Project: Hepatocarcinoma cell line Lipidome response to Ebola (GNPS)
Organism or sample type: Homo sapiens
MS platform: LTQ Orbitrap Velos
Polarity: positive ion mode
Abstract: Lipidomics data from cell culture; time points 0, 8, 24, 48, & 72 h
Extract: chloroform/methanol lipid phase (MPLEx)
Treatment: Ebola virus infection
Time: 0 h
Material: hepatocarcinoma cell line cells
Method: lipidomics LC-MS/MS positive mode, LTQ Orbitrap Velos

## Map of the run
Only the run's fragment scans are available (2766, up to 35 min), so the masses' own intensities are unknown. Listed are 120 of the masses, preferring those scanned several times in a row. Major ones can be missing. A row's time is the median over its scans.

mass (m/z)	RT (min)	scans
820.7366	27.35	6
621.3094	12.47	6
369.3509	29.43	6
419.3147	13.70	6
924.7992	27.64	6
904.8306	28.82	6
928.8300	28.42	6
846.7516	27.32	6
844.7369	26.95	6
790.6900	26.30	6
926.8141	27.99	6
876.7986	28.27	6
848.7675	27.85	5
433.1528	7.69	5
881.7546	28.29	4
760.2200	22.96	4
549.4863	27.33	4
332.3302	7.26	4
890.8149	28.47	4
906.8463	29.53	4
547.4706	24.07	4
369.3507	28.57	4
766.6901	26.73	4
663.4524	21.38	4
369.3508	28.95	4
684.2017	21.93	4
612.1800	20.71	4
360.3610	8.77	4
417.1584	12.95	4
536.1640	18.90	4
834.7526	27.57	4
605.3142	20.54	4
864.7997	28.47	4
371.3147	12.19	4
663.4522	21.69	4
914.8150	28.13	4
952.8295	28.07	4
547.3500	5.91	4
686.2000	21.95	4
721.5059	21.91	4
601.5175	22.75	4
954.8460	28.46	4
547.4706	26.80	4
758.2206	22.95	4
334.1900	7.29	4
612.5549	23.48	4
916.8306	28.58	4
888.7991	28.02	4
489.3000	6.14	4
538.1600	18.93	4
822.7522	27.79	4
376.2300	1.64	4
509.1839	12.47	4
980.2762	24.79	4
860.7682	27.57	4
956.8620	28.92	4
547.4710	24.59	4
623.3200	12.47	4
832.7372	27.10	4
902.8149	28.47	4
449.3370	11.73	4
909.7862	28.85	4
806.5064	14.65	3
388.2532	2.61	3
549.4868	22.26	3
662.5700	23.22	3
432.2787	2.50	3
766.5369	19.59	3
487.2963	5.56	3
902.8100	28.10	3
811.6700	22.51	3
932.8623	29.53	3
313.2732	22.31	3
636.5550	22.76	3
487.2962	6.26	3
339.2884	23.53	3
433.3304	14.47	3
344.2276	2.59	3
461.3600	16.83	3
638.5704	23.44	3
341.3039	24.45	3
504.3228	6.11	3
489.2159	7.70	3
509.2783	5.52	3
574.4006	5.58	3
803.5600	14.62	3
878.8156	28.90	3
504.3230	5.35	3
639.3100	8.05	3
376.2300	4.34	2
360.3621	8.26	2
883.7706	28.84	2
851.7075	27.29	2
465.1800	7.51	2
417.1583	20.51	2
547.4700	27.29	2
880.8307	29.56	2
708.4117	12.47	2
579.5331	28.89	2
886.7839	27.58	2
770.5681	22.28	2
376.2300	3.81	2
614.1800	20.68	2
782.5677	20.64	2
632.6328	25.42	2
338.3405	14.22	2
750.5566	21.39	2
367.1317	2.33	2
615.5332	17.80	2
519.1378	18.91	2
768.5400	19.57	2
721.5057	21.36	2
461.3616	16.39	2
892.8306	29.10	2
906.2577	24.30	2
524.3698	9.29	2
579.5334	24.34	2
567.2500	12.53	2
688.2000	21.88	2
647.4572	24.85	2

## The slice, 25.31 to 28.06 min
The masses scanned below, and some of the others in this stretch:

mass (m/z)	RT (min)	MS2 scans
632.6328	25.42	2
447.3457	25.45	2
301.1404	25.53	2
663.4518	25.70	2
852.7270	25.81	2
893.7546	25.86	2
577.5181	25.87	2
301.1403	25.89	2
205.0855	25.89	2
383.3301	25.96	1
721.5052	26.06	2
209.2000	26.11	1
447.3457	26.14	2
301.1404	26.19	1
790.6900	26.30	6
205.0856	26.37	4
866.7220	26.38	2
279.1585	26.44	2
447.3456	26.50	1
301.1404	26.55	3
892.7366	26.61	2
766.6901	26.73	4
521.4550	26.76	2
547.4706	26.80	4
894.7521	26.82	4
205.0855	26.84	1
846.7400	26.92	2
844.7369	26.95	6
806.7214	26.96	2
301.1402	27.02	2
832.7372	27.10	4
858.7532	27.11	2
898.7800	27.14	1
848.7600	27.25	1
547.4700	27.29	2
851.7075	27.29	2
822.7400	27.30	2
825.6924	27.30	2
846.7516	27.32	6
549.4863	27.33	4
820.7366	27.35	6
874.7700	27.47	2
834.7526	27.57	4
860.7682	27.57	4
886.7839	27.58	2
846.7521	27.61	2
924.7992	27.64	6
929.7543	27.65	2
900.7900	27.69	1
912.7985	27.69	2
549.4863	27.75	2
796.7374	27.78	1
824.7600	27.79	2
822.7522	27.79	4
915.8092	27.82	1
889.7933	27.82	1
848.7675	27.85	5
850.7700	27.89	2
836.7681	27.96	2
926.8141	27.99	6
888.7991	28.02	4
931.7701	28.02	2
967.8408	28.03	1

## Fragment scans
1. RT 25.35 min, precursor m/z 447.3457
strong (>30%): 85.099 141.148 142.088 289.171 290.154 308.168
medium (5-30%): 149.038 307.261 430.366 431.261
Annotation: Best ion formula, uncertain: C28H47O4+. Much of the strong signal is not assigned to this ion.

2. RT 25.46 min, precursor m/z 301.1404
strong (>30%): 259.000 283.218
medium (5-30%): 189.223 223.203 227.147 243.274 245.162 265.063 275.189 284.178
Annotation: Ion formula C16H22NaO4+; adduct and structure open. This ion alone may not settle the call. Much of the strong signal is not assigned to this ion.

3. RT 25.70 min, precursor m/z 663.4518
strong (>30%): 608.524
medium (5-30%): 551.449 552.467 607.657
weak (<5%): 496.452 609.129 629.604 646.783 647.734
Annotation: Ion formula C42H64O4P+; adduct and structure open. A better scan would help confirm this. Much of the strong signal is not assigned to this ion.

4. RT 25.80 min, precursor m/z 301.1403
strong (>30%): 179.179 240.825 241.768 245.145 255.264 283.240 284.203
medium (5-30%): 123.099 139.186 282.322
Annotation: Best ion formula, uncertain: C16H22NaO4+. Much of the strong signal is not assigned to this ion.

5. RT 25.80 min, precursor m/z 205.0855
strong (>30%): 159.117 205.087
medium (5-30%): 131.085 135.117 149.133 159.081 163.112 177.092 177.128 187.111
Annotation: Best ion formula, uncertain: C12H13O3+. A better scan would help confirm this.

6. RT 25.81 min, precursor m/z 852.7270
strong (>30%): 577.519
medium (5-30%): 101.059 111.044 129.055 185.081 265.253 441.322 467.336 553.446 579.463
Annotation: Best ion formula, uncertain: C51H98NO8+.
Assigned peaks: 579.463 C35H63O6+ | 577.519 C37H69O4+ | 553.446 C33H61O6+ | 467.336 C27H47O6+ | 441.322 C25H45O6+ | 265.253 C18H33O+ | 185.081 C9H13O4+ | 129.055 C6H9O3+ | 111.044 C6H7O2+ | 101.059 C5H9O2+

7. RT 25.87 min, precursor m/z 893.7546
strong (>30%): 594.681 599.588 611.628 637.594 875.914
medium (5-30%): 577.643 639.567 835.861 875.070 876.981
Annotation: Best ion formula, uncertain: C53H101N2O8+. This ion alone may not settle the call.

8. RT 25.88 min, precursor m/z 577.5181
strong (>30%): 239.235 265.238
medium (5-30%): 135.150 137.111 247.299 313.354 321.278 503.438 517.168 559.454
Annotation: Best ion formula, uncertain: C37H69O4+.

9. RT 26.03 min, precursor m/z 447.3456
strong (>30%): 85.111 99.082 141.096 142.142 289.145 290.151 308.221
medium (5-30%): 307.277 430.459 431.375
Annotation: Best ion formula, uncertain: C28H47O4+. Much of the strong signal is not assigned to this ion.

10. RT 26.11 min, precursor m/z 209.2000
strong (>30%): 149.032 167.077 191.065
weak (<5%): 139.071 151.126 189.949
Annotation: Reads as siloxane background ion. A better scan would help confirm this. Estimated probability 0.90.

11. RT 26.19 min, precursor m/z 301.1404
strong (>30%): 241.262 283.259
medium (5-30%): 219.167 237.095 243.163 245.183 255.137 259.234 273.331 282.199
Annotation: Best ion formula, uncertain: C16H22NaO4+. A better scan would help confirm this. Much of the strong signal is not assigned to this ion.

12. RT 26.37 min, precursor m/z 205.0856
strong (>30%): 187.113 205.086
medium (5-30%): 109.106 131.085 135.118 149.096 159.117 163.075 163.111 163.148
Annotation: Best ion formula, uncertain: C12H13O3+. A better scan would help confirm this.

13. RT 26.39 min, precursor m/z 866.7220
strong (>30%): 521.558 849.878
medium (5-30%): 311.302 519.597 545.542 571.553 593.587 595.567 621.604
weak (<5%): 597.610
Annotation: Best ion formula, uncertain: C55H96NO6+.

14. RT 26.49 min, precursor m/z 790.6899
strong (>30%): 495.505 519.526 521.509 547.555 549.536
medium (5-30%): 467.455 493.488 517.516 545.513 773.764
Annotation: Ion formula C49H92NO6+; adduct and structure open. A better scan would help confirm this.

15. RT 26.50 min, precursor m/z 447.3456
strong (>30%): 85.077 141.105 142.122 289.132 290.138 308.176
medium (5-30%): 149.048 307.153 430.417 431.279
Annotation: Best ion formula, uncertain: C28H47O4+. A better scan would help confirm this. Much of the strong signal is not assigned to this ion.

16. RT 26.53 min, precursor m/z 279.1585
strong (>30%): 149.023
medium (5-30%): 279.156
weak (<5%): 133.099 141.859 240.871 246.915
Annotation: C16H23O4+; most likely C16H22O4 as [M+H]+. No structure assigned. Estimated probability 0.87.
Structure candidates for C16H22O4 [M+H]+, most likely first: Dibutyl phthalate, CCCCOC(=O)c1ccccc1C(=O)OCCCC 0.38 | Diisobutyl phthalate, CC(C)COC(=O)c1ccccc1C(=O)OCC(C)C 0.08 | Octyl hydrogen phthalate, CCCCCCCCOC(=O)c1ccccc1C(=O)O 0.07 | Butyl isobutyl phthalate, CCCCOC(=O)c1ccccc1C(=O)OCC(C)C 0.04 | none of these 0.43
Assigned peaks: 279.156 C16H23O4+ precursor | 149.023 C8H5O3+

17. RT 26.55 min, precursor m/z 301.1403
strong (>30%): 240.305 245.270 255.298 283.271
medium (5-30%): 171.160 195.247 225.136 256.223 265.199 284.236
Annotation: Best ion formula, uncertain: C16H22NaO4+. A better scan would help confirm this. Much of the strong signal is not assigned to this ion.

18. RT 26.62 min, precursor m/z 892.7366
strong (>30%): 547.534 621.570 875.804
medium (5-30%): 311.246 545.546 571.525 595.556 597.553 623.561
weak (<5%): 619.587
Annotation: Best ion formula, uncertain: C57H98NO6+. A better scan would help confirm this. Estimated probability 0.74.
Assigned peaks: 623.561 C39H75O5+ | 571.525 C42H67+

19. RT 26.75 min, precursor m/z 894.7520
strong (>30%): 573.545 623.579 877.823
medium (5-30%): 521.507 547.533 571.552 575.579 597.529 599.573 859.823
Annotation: Best ion formula, uncertain: C57H100NO6+.

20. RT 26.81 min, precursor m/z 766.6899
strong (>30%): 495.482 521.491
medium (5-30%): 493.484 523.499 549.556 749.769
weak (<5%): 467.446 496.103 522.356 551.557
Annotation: Best ion formula, uncertain: C47H92NO6+. A better scan would help confirm this.

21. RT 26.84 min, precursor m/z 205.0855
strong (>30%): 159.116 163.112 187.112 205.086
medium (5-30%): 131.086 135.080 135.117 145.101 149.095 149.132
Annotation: Best ion formula, uncertain: C12H13O3+.

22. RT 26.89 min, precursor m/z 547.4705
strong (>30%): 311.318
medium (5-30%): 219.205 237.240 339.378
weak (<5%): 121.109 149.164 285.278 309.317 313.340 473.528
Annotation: Ion formula C35H63O4+; adduct and structure open. A better scan would help confirm this.

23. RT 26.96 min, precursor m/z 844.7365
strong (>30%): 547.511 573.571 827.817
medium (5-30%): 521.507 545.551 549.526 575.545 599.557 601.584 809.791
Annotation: Best ion formula, uncertain: C53H98NO6+.

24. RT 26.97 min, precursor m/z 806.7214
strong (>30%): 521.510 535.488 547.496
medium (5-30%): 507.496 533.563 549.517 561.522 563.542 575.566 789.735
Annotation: Ion formula C50H96NO6+; adduct and structure open. A better scan would help confirm this.

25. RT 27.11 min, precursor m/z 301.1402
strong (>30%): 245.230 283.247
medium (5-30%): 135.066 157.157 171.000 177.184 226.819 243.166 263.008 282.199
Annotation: Ion formula C16H22NaO4+; adduct and structure open. This ion alone may not settle the call. Much of the strong signal is not assigned to this ion.

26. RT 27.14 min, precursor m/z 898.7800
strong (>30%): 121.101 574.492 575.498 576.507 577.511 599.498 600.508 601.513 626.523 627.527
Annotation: Fragments with one fitting formula: 121.101 C9H13+.

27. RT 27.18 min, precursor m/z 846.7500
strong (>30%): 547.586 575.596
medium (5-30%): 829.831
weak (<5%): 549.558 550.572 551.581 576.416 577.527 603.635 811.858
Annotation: Ion formula C53H100NO6+; adduct and structure open. A better scan would help confirm this.

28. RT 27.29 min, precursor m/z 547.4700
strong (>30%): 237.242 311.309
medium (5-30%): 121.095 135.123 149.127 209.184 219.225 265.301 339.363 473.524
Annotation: Ion formula C35H63O4+; adduct and structure open. A better scan would help confirm this. Much of the strong signal is not assigned to this ion.

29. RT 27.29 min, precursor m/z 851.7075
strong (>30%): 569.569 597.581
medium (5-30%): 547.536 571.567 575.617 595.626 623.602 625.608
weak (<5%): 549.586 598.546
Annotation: C53H96NaO6+; most likely C53H96O6 as [M+Na]+. No structure assigned. A better scan would help confirm this. Estimated probability 0.90.
Assigned peaks: 597.581 C38H77O4+ | 571.567 C36H75O4+

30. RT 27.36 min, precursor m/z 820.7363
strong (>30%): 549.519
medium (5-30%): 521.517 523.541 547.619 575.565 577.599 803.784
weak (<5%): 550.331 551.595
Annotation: Ion formula C51H98NO6+; adduct and structure open. A better scan would help confirm this.

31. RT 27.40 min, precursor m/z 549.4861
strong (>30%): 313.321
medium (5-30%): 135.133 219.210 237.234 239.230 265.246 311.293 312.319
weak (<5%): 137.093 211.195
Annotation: Ion formula C35H65O4+; adduct and structure open. A better scan would help confirm this. Much of the strong signal is not assigned to this ion.

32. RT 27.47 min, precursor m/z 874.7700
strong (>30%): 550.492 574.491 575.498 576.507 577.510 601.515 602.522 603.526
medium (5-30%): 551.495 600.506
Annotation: Unknown.

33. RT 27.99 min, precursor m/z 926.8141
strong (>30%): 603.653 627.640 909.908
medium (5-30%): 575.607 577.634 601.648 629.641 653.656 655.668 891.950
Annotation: Best ion formula, uncertain: C59H108NO6+.

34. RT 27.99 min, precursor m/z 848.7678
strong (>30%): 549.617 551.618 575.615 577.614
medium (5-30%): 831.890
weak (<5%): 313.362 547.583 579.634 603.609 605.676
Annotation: Best ion formula, uncertain: C53H102NO6+.

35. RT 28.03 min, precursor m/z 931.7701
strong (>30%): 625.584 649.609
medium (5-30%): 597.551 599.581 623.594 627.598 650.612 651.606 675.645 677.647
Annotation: C59H104NaO6+; most likely C59H104O6 as [M+Na]+. No structure assigned. A better scan would help confirm this. Estimated probability 0.90.
Assigned peaks: 675.645 C48H83O+ | 649.609 C40H82NaO4+

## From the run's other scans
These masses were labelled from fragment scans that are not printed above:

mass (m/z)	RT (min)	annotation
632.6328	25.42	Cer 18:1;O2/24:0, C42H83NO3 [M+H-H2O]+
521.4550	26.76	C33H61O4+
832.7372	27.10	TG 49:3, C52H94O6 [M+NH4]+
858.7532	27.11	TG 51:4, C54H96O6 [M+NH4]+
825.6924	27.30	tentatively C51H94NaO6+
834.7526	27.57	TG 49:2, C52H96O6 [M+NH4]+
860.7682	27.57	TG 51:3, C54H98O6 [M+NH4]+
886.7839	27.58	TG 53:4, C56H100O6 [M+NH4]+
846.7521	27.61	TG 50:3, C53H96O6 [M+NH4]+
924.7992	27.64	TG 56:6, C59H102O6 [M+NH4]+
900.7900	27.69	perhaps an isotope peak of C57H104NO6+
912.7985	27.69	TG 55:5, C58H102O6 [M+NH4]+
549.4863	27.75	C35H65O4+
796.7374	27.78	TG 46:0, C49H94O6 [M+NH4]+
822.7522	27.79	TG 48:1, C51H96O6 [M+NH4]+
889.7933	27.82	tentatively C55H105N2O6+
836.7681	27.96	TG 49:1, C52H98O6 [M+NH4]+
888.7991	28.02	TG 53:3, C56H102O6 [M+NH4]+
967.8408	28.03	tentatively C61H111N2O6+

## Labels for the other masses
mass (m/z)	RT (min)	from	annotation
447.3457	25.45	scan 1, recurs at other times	tentatively C28H47O4+ (the spectrum may be mixed) (perhaps background, or a peak's tail)
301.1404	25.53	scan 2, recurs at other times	probably C16H22NaO4+ (the spectrum may be mixed) (perhaps background, or a peak's tail)
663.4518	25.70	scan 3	probably C42H64O4P+ (the spectrum may be mixed)
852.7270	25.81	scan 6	tentatively C51H98NO8+
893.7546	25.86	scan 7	tentatively C53H101N2O8+
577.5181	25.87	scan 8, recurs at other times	tentatively C37H69O4+ (perhaps background, or a peak's tail)
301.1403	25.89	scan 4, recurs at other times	tentatively C16H22NaO4+ (the spectrum may be mixed) (perhaps background, or a peak's tail)
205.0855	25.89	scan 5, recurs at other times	tentatively C12H13O3+ (perhaps background, or a peak's tail)
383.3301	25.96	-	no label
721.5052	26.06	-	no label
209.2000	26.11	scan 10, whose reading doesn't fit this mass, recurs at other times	no label (perhaps background, or a peak's tail)
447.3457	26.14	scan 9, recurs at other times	tentatively C28H47O4+ (the spectrum may be mixed) (perhaps background, or a peak's tail)
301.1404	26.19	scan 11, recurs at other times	tentatively C16H22NaO4+ (the spectrum may be mixed) (perhaps background, or a peak's tail)
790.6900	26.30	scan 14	probably C49H92NO6+
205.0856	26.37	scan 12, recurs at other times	tentatively C12H13O3+ (perhaps background, or a peak's tail)
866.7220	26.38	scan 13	tentatively C55H96NO6+
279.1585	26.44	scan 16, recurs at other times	probably C16H22O4 [M+H]+ (perhaps background, or a peak's tail)
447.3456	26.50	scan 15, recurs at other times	tentatively C28H47O4+ (the spectrum may be mixed) (perhaps background, or a peak's tail)
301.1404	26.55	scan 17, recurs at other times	tentatively C16H22NaO4+ (the spectrum may be mixed) (perhaps background, or a peak's tail)
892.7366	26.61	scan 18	tentatively C57H98NO6+
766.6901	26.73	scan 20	tentatively C47H92NO6+
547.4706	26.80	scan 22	probably C35H63O4+
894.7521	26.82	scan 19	tentatively C57H100NO6+
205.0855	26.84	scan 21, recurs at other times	tentatively C12H13O3+ (perhaps background, or a peak's tail)
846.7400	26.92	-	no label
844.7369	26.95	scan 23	tentatively C53H98NO6+
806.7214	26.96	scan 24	probably C50H96NO6+
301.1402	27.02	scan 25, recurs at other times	probably C16H22NaO4+ (the spectrum may be mixed) (perhaps background, or a peak's tail)
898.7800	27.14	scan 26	no label
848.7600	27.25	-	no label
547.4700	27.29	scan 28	probably C35H63O4+ (the spectrum may be mixed)
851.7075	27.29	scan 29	probably C53H96O6 [M+Na]+
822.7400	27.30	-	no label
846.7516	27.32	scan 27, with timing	probably [M+NH4]+ of the molecule that gives 851.7075 (C53H96O6)
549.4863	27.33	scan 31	probably C35H65O4+ (the spectrum may be mixed)
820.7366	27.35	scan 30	probably C51H98NO6+
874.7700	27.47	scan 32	no label
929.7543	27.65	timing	probably [M+Na]+ of the molecule that gives 924.7992 (TG 56:6)
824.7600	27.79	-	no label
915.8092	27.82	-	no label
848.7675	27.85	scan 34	tentatively C53H102NO6+
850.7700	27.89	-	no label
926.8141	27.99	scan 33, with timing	probably [M+NH4]+ of the molecule that gives 931.7701 (C59H104O6)
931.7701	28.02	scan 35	probably C59H104O6 [M+Na]+

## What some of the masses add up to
- At 27.29 min, 2 masses probably come from one molecule, C53H96O6: 851.7075 [M+Na]+ and 846.7516 [M+NH4]+.
- At 27.64 min, 2 masses probably come from one molecule, TG 56:6 (C59H102O6): 924.7992 [M+NH4]+ and 929.7543 [M+Na]+.
- At 28.02 min, 2 masses probably come from one molecule, C59H104O6: 931.7701 [M+Na]+ and 926.8141 [M+NH4]+.